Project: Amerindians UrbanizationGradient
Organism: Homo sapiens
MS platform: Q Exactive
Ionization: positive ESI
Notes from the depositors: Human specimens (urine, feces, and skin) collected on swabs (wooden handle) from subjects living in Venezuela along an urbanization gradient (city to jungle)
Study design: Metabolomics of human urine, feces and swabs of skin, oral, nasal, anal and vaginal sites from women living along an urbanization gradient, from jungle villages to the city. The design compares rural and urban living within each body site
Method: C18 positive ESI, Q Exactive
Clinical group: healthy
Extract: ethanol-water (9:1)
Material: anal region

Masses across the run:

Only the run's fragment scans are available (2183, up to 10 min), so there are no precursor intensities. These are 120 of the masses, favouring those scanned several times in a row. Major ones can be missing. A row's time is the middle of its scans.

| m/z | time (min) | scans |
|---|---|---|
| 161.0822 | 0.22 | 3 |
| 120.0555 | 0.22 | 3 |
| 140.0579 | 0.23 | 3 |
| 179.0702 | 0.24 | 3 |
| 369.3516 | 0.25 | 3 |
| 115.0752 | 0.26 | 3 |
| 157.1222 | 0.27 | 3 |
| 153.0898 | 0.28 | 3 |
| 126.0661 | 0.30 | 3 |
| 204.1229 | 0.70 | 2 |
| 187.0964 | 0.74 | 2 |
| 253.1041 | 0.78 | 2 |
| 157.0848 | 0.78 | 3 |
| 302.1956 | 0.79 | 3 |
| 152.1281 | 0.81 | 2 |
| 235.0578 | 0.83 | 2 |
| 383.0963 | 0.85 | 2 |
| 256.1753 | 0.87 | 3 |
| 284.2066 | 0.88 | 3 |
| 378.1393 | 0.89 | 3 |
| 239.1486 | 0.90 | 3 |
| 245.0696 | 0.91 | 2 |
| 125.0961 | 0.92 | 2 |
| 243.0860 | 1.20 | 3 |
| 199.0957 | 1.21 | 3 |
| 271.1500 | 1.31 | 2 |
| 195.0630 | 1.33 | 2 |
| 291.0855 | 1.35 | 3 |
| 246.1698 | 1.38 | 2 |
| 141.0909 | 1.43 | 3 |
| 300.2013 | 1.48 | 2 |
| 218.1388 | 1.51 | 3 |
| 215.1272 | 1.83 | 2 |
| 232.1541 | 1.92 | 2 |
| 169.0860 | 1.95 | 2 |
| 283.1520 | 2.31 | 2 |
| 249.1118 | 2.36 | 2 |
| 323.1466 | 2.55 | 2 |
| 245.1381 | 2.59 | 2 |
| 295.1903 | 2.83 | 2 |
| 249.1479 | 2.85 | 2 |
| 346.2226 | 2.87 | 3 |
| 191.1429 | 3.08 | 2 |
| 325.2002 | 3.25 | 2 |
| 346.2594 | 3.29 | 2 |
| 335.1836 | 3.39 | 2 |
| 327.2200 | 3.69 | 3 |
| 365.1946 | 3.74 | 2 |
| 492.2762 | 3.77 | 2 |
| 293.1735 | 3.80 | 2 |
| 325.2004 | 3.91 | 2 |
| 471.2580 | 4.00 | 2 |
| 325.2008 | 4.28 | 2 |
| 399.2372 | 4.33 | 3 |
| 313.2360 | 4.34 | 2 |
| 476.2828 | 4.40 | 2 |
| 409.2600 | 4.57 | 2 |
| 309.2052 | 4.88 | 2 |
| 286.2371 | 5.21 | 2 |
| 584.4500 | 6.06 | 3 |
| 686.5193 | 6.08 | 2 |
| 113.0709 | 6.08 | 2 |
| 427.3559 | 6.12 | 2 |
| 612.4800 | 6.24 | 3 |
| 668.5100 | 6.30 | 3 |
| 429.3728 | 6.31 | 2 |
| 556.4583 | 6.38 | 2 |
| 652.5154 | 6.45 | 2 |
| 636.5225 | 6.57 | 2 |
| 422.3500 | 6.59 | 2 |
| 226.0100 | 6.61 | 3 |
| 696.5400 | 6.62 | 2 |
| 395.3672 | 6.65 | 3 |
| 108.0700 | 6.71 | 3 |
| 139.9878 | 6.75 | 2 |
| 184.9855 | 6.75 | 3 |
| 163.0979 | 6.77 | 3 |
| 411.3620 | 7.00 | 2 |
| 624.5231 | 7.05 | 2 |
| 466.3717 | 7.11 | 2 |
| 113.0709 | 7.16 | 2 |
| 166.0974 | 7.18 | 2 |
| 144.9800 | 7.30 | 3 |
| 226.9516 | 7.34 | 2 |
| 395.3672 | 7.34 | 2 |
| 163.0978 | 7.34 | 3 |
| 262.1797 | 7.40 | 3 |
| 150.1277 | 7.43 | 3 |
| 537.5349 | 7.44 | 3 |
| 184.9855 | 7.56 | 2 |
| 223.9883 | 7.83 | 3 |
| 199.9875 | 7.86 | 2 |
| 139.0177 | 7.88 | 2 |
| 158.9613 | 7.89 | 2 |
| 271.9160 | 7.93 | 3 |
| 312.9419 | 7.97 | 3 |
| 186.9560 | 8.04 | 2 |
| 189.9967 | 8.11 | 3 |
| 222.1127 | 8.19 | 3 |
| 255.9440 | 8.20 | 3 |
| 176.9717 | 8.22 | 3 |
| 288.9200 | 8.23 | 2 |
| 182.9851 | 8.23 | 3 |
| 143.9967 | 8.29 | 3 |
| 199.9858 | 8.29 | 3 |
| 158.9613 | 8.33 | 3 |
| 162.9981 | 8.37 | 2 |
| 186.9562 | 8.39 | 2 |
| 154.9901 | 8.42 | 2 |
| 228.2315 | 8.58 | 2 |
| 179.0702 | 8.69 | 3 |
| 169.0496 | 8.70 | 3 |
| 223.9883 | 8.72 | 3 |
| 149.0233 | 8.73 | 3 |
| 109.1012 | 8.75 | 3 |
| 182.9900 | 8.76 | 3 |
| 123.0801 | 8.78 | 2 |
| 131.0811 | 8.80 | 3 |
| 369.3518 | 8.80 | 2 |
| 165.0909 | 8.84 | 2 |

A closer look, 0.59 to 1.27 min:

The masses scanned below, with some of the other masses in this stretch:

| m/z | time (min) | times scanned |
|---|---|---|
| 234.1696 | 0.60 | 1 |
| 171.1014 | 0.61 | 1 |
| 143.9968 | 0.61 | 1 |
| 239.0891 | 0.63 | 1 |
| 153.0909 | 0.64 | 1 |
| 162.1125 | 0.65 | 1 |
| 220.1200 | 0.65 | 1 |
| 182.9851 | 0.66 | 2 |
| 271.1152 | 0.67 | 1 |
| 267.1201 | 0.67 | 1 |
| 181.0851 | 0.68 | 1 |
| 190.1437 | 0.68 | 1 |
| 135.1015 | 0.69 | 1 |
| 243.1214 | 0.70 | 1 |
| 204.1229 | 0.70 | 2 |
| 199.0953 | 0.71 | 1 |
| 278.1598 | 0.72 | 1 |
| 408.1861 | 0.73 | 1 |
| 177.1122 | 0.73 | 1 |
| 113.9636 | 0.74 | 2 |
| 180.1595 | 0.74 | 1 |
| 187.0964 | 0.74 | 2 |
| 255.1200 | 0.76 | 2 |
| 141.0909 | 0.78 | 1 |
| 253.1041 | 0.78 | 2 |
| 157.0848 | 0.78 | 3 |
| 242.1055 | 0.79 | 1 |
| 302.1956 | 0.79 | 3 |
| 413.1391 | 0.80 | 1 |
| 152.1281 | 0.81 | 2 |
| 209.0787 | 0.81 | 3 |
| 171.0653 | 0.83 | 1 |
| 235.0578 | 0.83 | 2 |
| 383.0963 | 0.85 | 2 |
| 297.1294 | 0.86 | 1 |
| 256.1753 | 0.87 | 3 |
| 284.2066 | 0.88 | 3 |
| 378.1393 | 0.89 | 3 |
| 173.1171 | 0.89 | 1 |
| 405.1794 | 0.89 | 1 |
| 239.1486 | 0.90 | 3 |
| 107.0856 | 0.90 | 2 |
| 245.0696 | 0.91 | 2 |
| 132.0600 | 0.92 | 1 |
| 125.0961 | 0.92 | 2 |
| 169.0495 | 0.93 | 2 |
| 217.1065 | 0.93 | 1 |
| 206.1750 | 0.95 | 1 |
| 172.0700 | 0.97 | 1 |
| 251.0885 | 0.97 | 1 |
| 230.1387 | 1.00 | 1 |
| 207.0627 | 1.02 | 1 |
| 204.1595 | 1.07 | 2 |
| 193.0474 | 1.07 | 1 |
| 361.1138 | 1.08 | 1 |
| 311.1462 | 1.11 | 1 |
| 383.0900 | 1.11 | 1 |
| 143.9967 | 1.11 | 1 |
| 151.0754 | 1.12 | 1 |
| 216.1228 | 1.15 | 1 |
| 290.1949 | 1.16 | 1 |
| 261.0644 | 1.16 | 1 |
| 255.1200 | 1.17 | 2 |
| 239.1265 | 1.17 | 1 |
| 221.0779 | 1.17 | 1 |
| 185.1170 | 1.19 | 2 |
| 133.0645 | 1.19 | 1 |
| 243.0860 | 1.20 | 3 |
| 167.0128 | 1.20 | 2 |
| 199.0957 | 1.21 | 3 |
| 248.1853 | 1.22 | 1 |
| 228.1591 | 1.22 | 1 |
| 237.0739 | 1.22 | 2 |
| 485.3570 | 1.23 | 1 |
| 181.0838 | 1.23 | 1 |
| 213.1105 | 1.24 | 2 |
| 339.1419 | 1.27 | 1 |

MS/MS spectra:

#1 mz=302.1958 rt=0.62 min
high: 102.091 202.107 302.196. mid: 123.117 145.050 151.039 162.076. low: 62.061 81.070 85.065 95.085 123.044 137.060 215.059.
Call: Tentatively CC1(C)CC(OC(=O)CCC(=O)O)CC(C)(C)N1CCO or a related isomer (C15H27NO5, [M+H]+). Estimated probability 0.50.
Peaks:
  62.061: C2H8NO+
  81.070: C6H9+
  85.065: C5H9O+
  102.091: C5H12NO+
  123.044: C7H7O2+
  123.117: C9H15+
  137.060: C8H9O2+
  145.050: C6H9O4+
  151.039: C8H7O3+
  162.076: C6H12NO4+
  202.107: C9H16NO4+
  302.196: C15H28NO5+ (precursor)

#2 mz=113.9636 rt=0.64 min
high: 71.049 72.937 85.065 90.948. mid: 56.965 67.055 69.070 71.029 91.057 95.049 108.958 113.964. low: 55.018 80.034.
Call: No annotation.

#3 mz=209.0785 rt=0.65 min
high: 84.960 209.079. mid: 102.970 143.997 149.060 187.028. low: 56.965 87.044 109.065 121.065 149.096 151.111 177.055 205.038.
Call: The ion is C9H14NaO4+. This ion alone may not settle the call.

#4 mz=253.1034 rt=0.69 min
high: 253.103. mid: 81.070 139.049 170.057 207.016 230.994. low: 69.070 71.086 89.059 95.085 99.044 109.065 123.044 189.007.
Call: Fragments with one fitting formula: 95.085 C7H11+, 89.059 C4H9O2+, 81.070 C6H9+, 71.086 C5H11+, 69.070 C5H9+. Possible markers: 89.059 (polyethylene glycol unit).

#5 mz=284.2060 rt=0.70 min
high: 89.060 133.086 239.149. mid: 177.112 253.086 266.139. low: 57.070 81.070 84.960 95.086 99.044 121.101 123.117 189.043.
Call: C12H30NO6+; most likely C12H26O6 as [M+NH4]+. No structure assigned. Estimated probability 0.86. Likely class: Organooxygen compounds.
Ranked candidates for C12H26O6 [M+NH4]+:
  3,6,9,12,15-Pentaoxaheptadecan-1-ol, CCOCCOCCOCCOCCOCCO 0.54
  not listed 0.46
Peaks:
  57.070: C4H9+
  81.070: C6H9+
  89.060: C4H9O2+
  95.086: C7H11+
  99.044: C5H7O2+
  123.117: C9H15+
  239.149: C10H23O6+ (C2H7N lost)

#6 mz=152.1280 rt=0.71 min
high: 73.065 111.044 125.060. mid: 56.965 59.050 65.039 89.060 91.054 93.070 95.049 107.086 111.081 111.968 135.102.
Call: [M+NH4]+ of C6H14O3; best candidate, uncertain: 2-(2-Ethoxyethoxy)ethanol, CCOCCOCCO. Some main peaks are unassigned, so the spectrum may be mixed.

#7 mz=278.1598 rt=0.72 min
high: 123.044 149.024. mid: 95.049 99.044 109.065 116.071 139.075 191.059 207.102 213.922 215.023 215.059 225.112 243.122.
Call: C12H24NO6+; most likely C12H20O6 as [M+NH4]+. No structure assigned. Estimated probability 0.78.
Peaks:
  95.049: C6H7O+
  99.044: C5H7O2+
  109.065: C7H9O+
  123.044: C7H7O2+
  139.075: C8H11O2+
  149.024: C8H5O3+
  207.102: C12H15O3+
  225.112: C12H17O4+ (2 H2O + NH3 lost)
  243.122: C12H19O5+ (H2O + NH3 lost)

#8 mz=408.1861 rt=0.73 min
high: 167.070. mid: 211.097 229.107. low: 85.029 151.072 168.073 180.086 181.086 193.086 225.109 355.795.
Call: Tentatively COc1cc(CC(O)CO)cc(OC)c1OC1OC(CO)C(O)C(O)C1O or a related isomer (C17H26O10, [M+NH4]+). Estimated probability 0.53.
Peaks:
  167.070: C9H11O3+
  193.086: C11H13O3+
  211.097: C11H15O4+
  229.107: C11H17O5+

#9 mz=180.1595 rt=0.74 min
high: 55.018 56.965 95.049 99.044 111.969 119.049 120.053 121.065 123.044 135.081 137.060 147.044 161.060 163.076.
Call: Ion formula probably C8H22NO3+. This ion alone may not settle the call. Some main peaks are unassigned, so the spectrum may be mixed.

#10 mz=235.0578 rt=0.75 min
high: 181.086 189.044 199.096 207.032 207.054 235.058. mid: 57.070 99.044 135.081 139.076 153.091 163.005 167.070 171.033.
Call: Ion formula probably C10H12NaO5+. This scan alone may not settle the call. Some main peaks are unassigned, so the spectrum may be mixed.

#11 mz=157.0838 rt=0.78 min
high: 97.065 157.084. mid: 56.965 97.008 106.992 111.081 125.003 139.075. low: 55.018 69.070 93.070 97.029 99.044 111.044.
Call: Comes out with scan 6, and together they fit one molecule, C6H14O3, as [M+NH4]+ there and [M+Na]+ here. That would make the ion C6H14NaO3+.

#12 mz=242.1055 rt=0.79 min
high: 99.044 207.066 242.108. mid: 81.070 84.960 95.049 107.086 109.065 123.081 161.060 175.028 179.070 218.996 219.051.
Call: Fragments with one fitting formula: 109.065 C7H9O+, 107.086 C8H11+, 81.070 C6H9+.

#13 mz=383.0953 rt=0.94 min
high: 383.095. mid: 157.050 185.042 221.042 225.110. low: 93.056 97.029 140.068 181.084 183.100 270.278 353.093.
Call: C15H20NaO10+; most likely C15H20O10 as [M+Na]+. No structure assigned. Estimated probability 0.96.
Peaks:
  97.029: C5H5O2+
  157.050: C7H9O4+
  181.084: C8H14NaO3+
  183.100: C8H16NaO3+
  185.042: C6H10NaO5+
  221.042: C9H10NaO5+
  383.095: C15H20NaO10+ (precursor)

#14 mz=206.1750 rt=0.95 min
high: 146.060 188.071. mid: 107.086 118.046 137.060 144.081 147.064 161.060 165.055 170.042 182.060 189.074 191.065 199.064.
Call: Ion formula probably C10H24NO3+. Some main peaks are unassigned, so the spectrum may be mixed.

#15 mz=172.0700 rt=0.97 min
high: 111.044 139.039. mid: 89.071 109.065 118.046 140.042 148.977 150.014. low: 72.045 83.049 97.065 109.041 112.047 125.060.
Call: Fragments with one fitting formula: 89.071 C3H9N2O+, 72.045 C3H6NO+.

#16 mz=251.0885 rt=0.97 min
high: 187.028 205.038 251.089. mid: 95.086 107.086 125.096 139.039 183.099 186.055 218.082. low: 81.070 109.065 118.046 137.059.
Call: Ion formula probably C11H16NaO5+. This ion alone may not settle the call.

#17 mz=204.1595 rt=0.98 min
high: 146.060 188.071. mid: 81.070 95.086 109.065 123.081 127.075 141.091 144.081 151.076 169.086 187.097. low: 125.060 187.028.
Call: Ion formula probably C10H22NO3+. This scan alone may not settle the call. Some main peaks are unassigned, so the spectrum may be mixed.

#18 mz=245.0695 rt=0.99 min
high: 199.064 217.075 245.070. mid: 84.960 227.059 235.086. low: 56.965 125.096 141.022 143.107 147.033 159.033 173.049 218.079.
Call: Reads as metal adduct ion. Estimated probability 0.85.

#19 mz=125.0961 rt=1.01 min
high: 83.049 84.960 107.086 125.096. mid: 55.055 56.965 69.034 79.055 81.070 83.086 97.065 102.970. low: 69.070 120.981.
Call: Ion formula probably C8H13O+. May be an in-source fragment. Estimated probability 0.89.
Peaks:
  55.055: C4H7+ (C4H6O lost)
  69.034: C4H5O+ (C4H8 lost)
  69.070: C5H9+ (C3H4O lost)
  79.055: C6H7+ (C2H6O lost)
  81.070: C6H9+ (C2H4O lost)
  83.049: C5H7O+ (C3H6 lost)
  83.086: C6H11+ (C2H2O lost)
  97.065: C6H9O+ (C2H4 lost)
  107.086: C8H11+ (H2O lost)

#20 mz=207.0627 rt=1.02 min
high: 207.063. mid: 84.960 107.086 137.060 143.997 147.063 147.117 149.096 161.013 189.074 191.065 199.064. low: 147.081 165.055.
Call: The ion is C9H12NaO4+. This ion alone may not settle the call.

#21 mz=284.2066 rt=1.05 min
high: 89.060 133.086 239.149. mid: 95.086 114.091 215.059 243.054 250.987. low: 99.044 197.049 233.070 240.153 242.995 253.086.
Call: C12H30NO6+; most likely C12H26O6 as [M+NH4]+. No structure assigned. Estimated probability 0.84. Likely class: Organooxygen compounds.
Ranked candidates for C12H26O6 [M+NH4]+:
  3,6,9,12,15-Pentaoxaheptadecan-1-ol, CCOCCOCCOCCOCCOCCO 0.30
  not listed 0.70
Peaks:
  89.060: C4H9O2+
  95.086: C7H11+
  99.044: C5H7O2+
  239.149: C10H23O6+ (C2H7N lost)

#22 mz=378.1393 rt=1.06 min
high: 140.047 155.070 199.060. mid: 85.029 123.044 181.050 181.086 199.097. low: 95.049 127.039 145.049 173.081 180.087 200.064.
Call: Elutes with scan 13, and together they fit one molecule, C15H20O10, as [M+Na]+ there and [M+NH4]+ here. Glucosyringic acid, COc1cc(C(=O)O)cc(OC)c1OC1OC(CO)C(O)C(O)C1O or a close isomer (C15H20O10, [M+NH4]+). Estimated probability 0.94. Likely class: Tannins.
Ranked candidates for C15H20O10 [M+NH4]+:
  Glucosyringic acid, COc1cc(C(=O)O)cc(OC)c1OC1OC(CO)C(O)C(O)C1O 0.35
  Benzoic acid + 1O, 2MeO, O-Hex, COc1cc(C(=O)OC2OC(CO)C(O)C(O)C2O)cc(OC)c1O 0.18
  not listed 0.47
Peaks:
  85.029: C4H5O2+
  95.049: C6H7O+
  123.044: C7H7O2+
  127.039: C6H7O3+
  140.047: C7H8O3+•
  145.049: C6H9O4+
  155.070: C8H11O3+
  180.087: C6H14NO5+
  181.050: C9H9O4+
  181.086: C10H13O3+
  199.060: C9H11O5+
  199.097: C10H15O4+

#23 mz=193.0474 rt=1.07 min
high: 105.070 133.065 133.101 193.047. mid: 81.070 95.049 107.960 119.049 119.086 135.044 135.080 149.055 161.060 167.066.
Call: The ion is C8H10NaO4+. This ion alone may not settle the call.

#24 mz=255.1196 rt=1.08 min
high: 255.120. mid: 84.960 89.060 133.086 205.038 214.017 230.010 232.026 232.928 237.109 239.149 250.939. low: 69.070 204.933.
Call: Ion formula probably C11H20NaO5+.

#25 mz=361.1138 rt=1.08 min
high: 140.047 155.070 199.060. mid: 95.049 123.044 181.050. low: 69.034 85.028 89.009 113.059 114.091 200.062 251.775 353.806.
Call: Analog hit: 1-O-(3,4,5-Trimethoxybenzoyl)-b-D-glucopyranoside | COc1cc(C(=O)OC2OC(CO)C(O)C(O)C2O)cc(OC)c1OC | [M+H]+ | delta -14.0157 | -CH2. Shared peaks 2, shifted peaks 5. Ion C15H21O10+, neutral C15H20O10. Treat the relationship as a lead only.
Peaks:
  95.049: C6H7O+
  123.044: C7H7O2+
  140.047: C7H8O3+•
  155.070: C8H11O3+
  181.050: C9H9O4+
  199.060: C9H11O5+

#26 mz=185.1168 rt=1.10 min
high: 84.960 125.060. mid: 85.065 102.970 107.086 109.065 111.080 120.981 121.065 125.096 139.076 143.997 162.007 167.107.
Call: C10H17O3+; most likely C10H16O3 as [M+H]+. No structure assigned. Estimated probability 0.85.
Peaks:
  85.065: C5H9O+
  107.086: C8H11+ (C2H6O3 lost)
  109.065: C7H9O+ (C3H8O2 lost)
  111.080: C7H11O+ (C3H6O2 lost)
  121.065: C8H9O+
  125.060: C7H9O2+ (C3H8O lost)
  139.076: C8H11O2+ (C2H6O lost)
  167.107: C10H15O2+ (H2O lost)

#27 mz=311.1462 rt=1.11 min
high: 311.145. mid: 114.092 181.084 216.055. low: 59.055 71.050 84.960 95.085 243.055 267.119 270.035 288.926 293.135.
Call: Ion formula probably C14H24NaO6+. This scan alone may not settle the call.

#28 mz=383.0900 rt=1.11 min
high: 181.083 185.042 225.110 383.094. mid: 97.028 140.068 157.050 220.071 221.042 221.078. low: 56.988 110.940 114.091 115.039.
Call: No confident match or formula.

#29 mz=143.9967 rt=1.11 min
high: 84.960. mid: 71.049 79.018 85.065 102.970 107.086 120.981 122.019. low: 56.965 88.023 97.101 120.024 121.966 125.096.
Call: Reads as calcium adduct ion (CaC3H6NO3+). Estimated probability 0.54.

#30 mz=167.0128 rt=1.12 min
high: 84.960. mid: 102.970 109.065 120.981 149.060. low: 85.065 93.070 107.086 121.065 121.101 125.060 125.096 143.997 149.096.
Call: Reads as inorganic or metal-containing ion. Estimated probability 0.80.

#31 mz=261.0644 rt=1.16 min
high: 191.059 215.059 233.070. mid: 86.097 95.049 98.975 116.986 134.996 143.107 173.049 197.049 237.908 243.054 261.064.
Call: Reads as metal adduct ion. Estimated probability 0.63.

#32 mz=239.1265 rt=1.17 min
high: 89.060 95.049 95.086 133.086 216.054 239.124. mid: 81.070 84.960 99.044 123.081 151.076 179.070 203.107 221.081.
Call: C13H19O4+; most likely C13H18O4 as [M+H]+. No structure assigned. This scan alone may not settle the call. Estimated probability 0.74.
Peaks:
  81.070: C6H9+
  89.060: C4H9O2+
  95.049: C6H7O+
  95.086: C7H11+
  99.044: C5H7O2+
  151.076: C9H11O2+ (C4H8O2 lost)
  179.070: C10H11O3+ (C3H8O lost)
  203.107: C13H15O2+ (2 H2O lost)

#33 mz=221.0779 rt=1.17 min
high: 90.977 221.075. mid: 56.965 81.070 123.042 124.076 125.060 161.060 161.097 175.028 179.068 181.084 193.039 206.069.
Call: Neutral losses: C2H2O to 179.068. Fragments with one fitting formula: 81.070 C6H9+.

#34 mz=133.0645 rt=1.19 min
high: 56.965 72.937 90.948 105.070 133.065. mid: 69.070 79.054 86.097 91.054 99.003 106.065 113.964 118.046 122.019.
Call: Neutral losses: CO to 105.070, C2H2O to 91.054. Fragments with one fitting formula: 105.070 C8H9+, 91.054 C7H7+, 86.097 C5H12N+, 79.054 C6H7+, 69.070 C5H9+. Possible markers: 91.054 (benzyl or tropylium), 86.097 (leucine or isoleucine immonium).

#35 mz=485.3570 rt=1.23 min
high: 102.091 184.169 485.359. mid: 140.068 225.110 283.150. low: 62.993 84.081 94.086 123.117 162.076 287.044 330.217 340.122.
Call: Tentatively CC1(C)CC(OC(=O)CCC(=O)OC2CC(C)(C)N(CCO)C(C)(C)C2)CC(C)(C)N1CCO or a related isomer (C26H48N2O6, [M+H]+). Estimated probability 0.52.
Ranked candidates for C26H48N2O6 [M+H]+:
  CC1(C)CC(OC(=O)CCC(=O)OC2CC(C)(C)N(CCO)C(C)(C)C2)CC(C)(C)N1CCO 0.39
  CCON1C(C)(C)CC(OC(=O)CCC(=O)OC2CC(C)(C)N(OCC)C(C)(C)C2)CC1(C)C 0.06
  not listed 0.55
Peaks:
  84.081: C5H10N+
  102.091: C5H12NO+
  123.117: C9H15+
  162.076: C6H12NO4+
  184.169: C11H22NO+
  485.359: C26H49N2O6+ (precursor)

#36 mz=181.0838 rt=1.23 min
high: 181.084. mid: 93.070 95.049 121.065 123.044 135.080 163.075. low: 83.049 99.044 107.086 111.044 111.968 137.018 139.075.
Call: Ion formula probably C8H14NaO3+. This spectrum alone may not be enough to confirm it. Estimated probability 0.72.
Peaks:
  83.049: C5H7O+ (C3H7NaO2 lost)
  93.070: C7H9+
  95.049: C6H7O+
  99.044: C5H7O2+ (C3H7NaO lost)
  107.086: C8H11+
  111.044: C6H7O2+
  121.065: C8H9O+
  139.075: C8H11O2+
  181.084: C8H14NaO3+ (precursor)

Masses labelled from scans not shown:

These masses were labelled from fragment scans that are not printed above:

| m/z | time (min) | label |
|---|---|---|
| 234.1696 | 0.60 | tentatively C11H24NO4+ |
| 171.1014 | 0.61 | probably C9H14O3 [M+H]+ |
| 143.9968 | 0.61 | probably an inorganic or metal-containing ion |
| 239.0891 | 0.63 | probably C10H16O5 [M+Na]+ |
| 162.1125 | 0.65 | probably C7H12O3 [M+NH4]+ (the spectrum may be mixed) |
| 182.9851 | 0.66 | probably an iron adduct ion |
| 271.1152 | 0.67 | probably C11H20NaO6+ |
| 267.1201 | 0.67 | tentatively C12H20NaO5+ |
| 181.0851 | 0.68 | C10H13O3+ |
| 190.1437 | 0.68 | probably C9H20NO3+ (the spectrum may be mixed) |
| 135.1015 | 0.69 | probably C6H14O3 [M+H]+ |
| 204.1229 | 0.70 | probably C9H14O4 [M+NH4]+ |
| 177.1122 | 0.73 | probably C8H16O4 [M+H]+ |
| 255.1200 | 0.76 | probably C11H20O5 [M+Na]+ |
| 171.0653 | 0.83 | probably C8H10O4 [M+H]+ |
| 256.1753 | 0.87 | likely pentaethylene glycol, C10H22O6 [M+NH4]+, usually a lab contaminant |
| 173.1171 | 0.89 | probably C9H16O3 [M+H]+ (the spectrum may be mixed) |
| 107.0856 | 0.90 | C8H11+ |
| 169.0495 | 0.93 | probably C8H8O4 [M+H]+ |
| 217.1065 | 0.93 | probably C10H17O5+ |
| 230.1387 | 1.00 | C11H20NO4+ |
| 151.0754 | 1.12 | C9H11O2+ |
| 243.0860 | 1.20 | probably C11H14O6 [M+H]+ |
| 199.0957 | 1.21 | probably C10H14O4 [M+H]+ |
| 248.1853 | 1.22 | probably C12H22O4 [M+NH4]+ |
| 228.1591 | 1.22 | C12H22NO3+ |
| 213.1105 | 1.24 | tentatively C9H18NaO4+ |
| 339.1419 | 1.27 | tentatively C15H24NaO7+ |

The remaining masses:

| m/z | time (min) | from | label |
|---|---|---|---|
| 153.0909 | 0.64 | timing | probably [M+H-H2O]+ of the molecule that gives 171.1014 (C9H14O3) |
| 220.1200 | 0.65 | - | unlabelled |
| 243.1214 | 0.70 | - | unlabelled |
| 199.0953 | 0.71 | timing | probably [M+Na]+ of the molecule that gives 177.1122 (C8H16O4) |
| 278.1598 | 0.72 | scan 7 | probably C12H20O6 [M+NH4]+ |
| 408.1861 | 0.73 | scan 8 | tentatively COc1cc(CC(O)CO)cc(OC)c1OC1OC(CO)C(O)C(O)C1O or an isomer, C17H26O10 [M+NH4]+ |
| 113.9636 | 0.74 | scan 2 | unlabelled |
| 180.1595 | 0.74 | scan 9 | tentatively C8H22NO3+ (the spectrum may be mixed) |
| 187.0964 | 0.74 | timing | probably [M+H]+ of the molecule that gives 204.1229 (C9H14O4) |
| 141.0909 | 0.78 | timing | probably [M+H-2H2O]+ of the molecule that gives 177.1122 (C8H16O4) |
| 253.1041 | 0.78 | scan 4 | unlabelled |
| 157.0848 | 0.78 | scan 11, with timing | probably [M+Na]+ of the molecule that gives 152.1281 (tentatively 2-(2-Ethoxyethoxy)ethanol), usually a lab contaminant |
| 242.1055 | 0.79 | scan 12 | unlabelled |
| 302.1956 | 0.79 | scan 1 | tentatively CC1(C)CC(OC(=O)CCC(=O)O)CC(C)(C)N1CCO or an isomer, C15H27NO5 [M+H]+, usually a lab contaminant |
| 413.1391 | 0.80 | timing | probably [M+Na]+ of the molecule that gives 408.1861 (tentatively COc1cc(CC(O)CO)cc(OC)c1OC1OC(CO)C(O)C(O)C1O or an isomer) |
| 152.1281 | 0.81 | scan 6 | tentatively 2-(2-Ethoxyethoxy)ethanol, C6H14O3 [M+NH4]+ (the spectrum may be mixed), usually a lab contaminant |
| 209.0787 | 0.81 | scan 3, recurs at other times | probably C9H14NaO4+ (perhaps background, or a peak's tail) |
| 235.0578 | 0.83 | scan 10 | tentatively C10H12NaO5+ (the spectrum may be mixed) |
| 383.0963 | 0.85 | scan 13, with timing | probably [M+Na]+ of the molecule that gives 378.1393 (Glucosyringic acid or an isomer) |
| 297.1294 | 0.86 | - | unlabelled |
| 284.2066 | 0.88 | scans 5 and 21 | probably C12H26O6 [M+NH4]+ |
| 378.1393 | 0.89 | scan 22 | Glucosyringic acid or an isomer, C15H20O10 [M+NH4]+ |
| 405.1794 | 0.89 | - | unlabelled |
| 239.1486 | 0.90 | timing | probably [M+H]+ of the molecule that gives 256.1753 (likely pentaethylene glycol), usually a lab contaminant |
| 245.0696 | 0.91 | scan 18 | probably a metal adduct ion |
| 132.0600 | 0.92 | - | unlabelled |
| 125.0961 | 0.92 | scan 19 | tentatively C8H13O+ |
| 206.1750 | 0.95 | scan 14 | tentatively C10H24NO3+ (the spectrum may be mixed) |
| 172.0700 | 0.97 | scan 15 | unlabelled |
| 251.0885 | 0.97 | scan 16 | tentatively C11H16NaO5+ |
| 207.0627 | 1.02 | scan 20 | probably C9H12NaO4+ |
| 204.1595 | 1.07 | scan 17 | tentatively C10H22NO3+ (the spectrum may be mixed) |
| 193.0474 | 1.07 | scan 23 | probably C8H10NaO4+ |
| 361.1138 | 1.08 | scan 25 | probably C15H20O10 [M+H]+ |
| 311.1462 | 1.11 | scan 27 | tentatively C14H24NaO6+ |
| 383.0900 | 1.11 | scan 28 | unlabelled |
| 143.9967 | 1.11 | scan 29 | probably a calcium adduct ion |
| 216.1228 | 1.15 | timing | probably [M+NH4]+ of the molecule that gives 199.0957 (C10H14O4) |
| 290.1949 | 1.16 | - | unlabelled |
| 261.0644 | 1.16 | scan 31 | probably a metal adduct ion |
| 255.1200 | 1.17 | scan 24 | tentatively C11H20NaO5+ |
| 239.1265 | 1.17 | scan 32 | probably C13H18O4 [M+H]+ |
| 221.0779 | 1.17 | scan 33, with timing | probably [M+Na]+ of the molecule that gives 199.0957 (C10H14O4) |
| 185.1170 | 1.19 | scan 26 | probably C10H16O3 [M+H]+ |
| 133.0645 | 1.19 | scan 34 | unlabelled |
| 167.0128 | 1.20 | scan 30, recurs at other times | probably an inorganic or metal-containing ion (perhaps background, or a peak's tail) |
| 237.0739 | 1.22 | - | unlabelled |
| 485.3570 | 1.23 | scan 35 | tentatively CC1(C)CC(OC(=O)CCC(=O)OC2CC(C)(C)N(CCO)C(C)(C)C2)CC(C)(C)N1CCO or an isomer, C26H48N2O6 [M+H]+, usually a lab contaminant |
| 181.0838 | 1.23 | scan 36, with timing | tentatively C8H14NaO3+, though it may just be [M+H-H2O]+ of the molecule that gives 199.0957 (C10H14O4) |

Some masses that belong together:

- At 0.61 min, 2 masses probably come from one molecule, C9H14O3: 171.1014 [M+H]+ and 153.0909 [M+H-H2O]+.
- At 0.70 min, 2 masses probably come from one molecule, C9H14O4: 204.1229 [M+NH4]+ and 187.0964 [M+H]+.
- At 0.73 min, 2 masses probably come from one molecule, tentatively COc1cc(CC(O)CO)cc(OC)c1OC1OC(CO)C(O)C(O)C1O or an isomer (C17H26O10): 408.1861 [M+NH4]+ and 413.1391 [M+Na]+.
- At 0.73 min, 3 masses probably come from one molecule, C8H16O4: 177.1122 [M+H]+, 199.0953 [M+Na]+ and 141.0909 [M+H-2H2O]+.
- At 0.81 min, 2 masses probably come from one molecule, tentatively 2-(2-Ethoxyethoxy)ethanol (C6H14O3), usually a lab contaminant: 152.1281 [M+NH4]+ and 157.0848 [M+Na]+.
- At 0.87 min, 2 masses probably come from one molecule, likely pentaethylene glycol (C10H22O6), usually a lab contaminant: 256.1753 [M+NH4]+ and 239.1486 [M+H]+.
- At 0.89 min, 2 masses probably come from one molecule, Glucosyringic acid or an isomer (C15H20O10): 378.1393 [M+NH4]+ and 383.0963 [M+Na]+.
- At 1.21 min, 3 masses probably come from one molecule, C10H14O4: 199.0957 [M+H]+, 221.0779 [M+Na]+ and 216.1228 [M+NH4]+.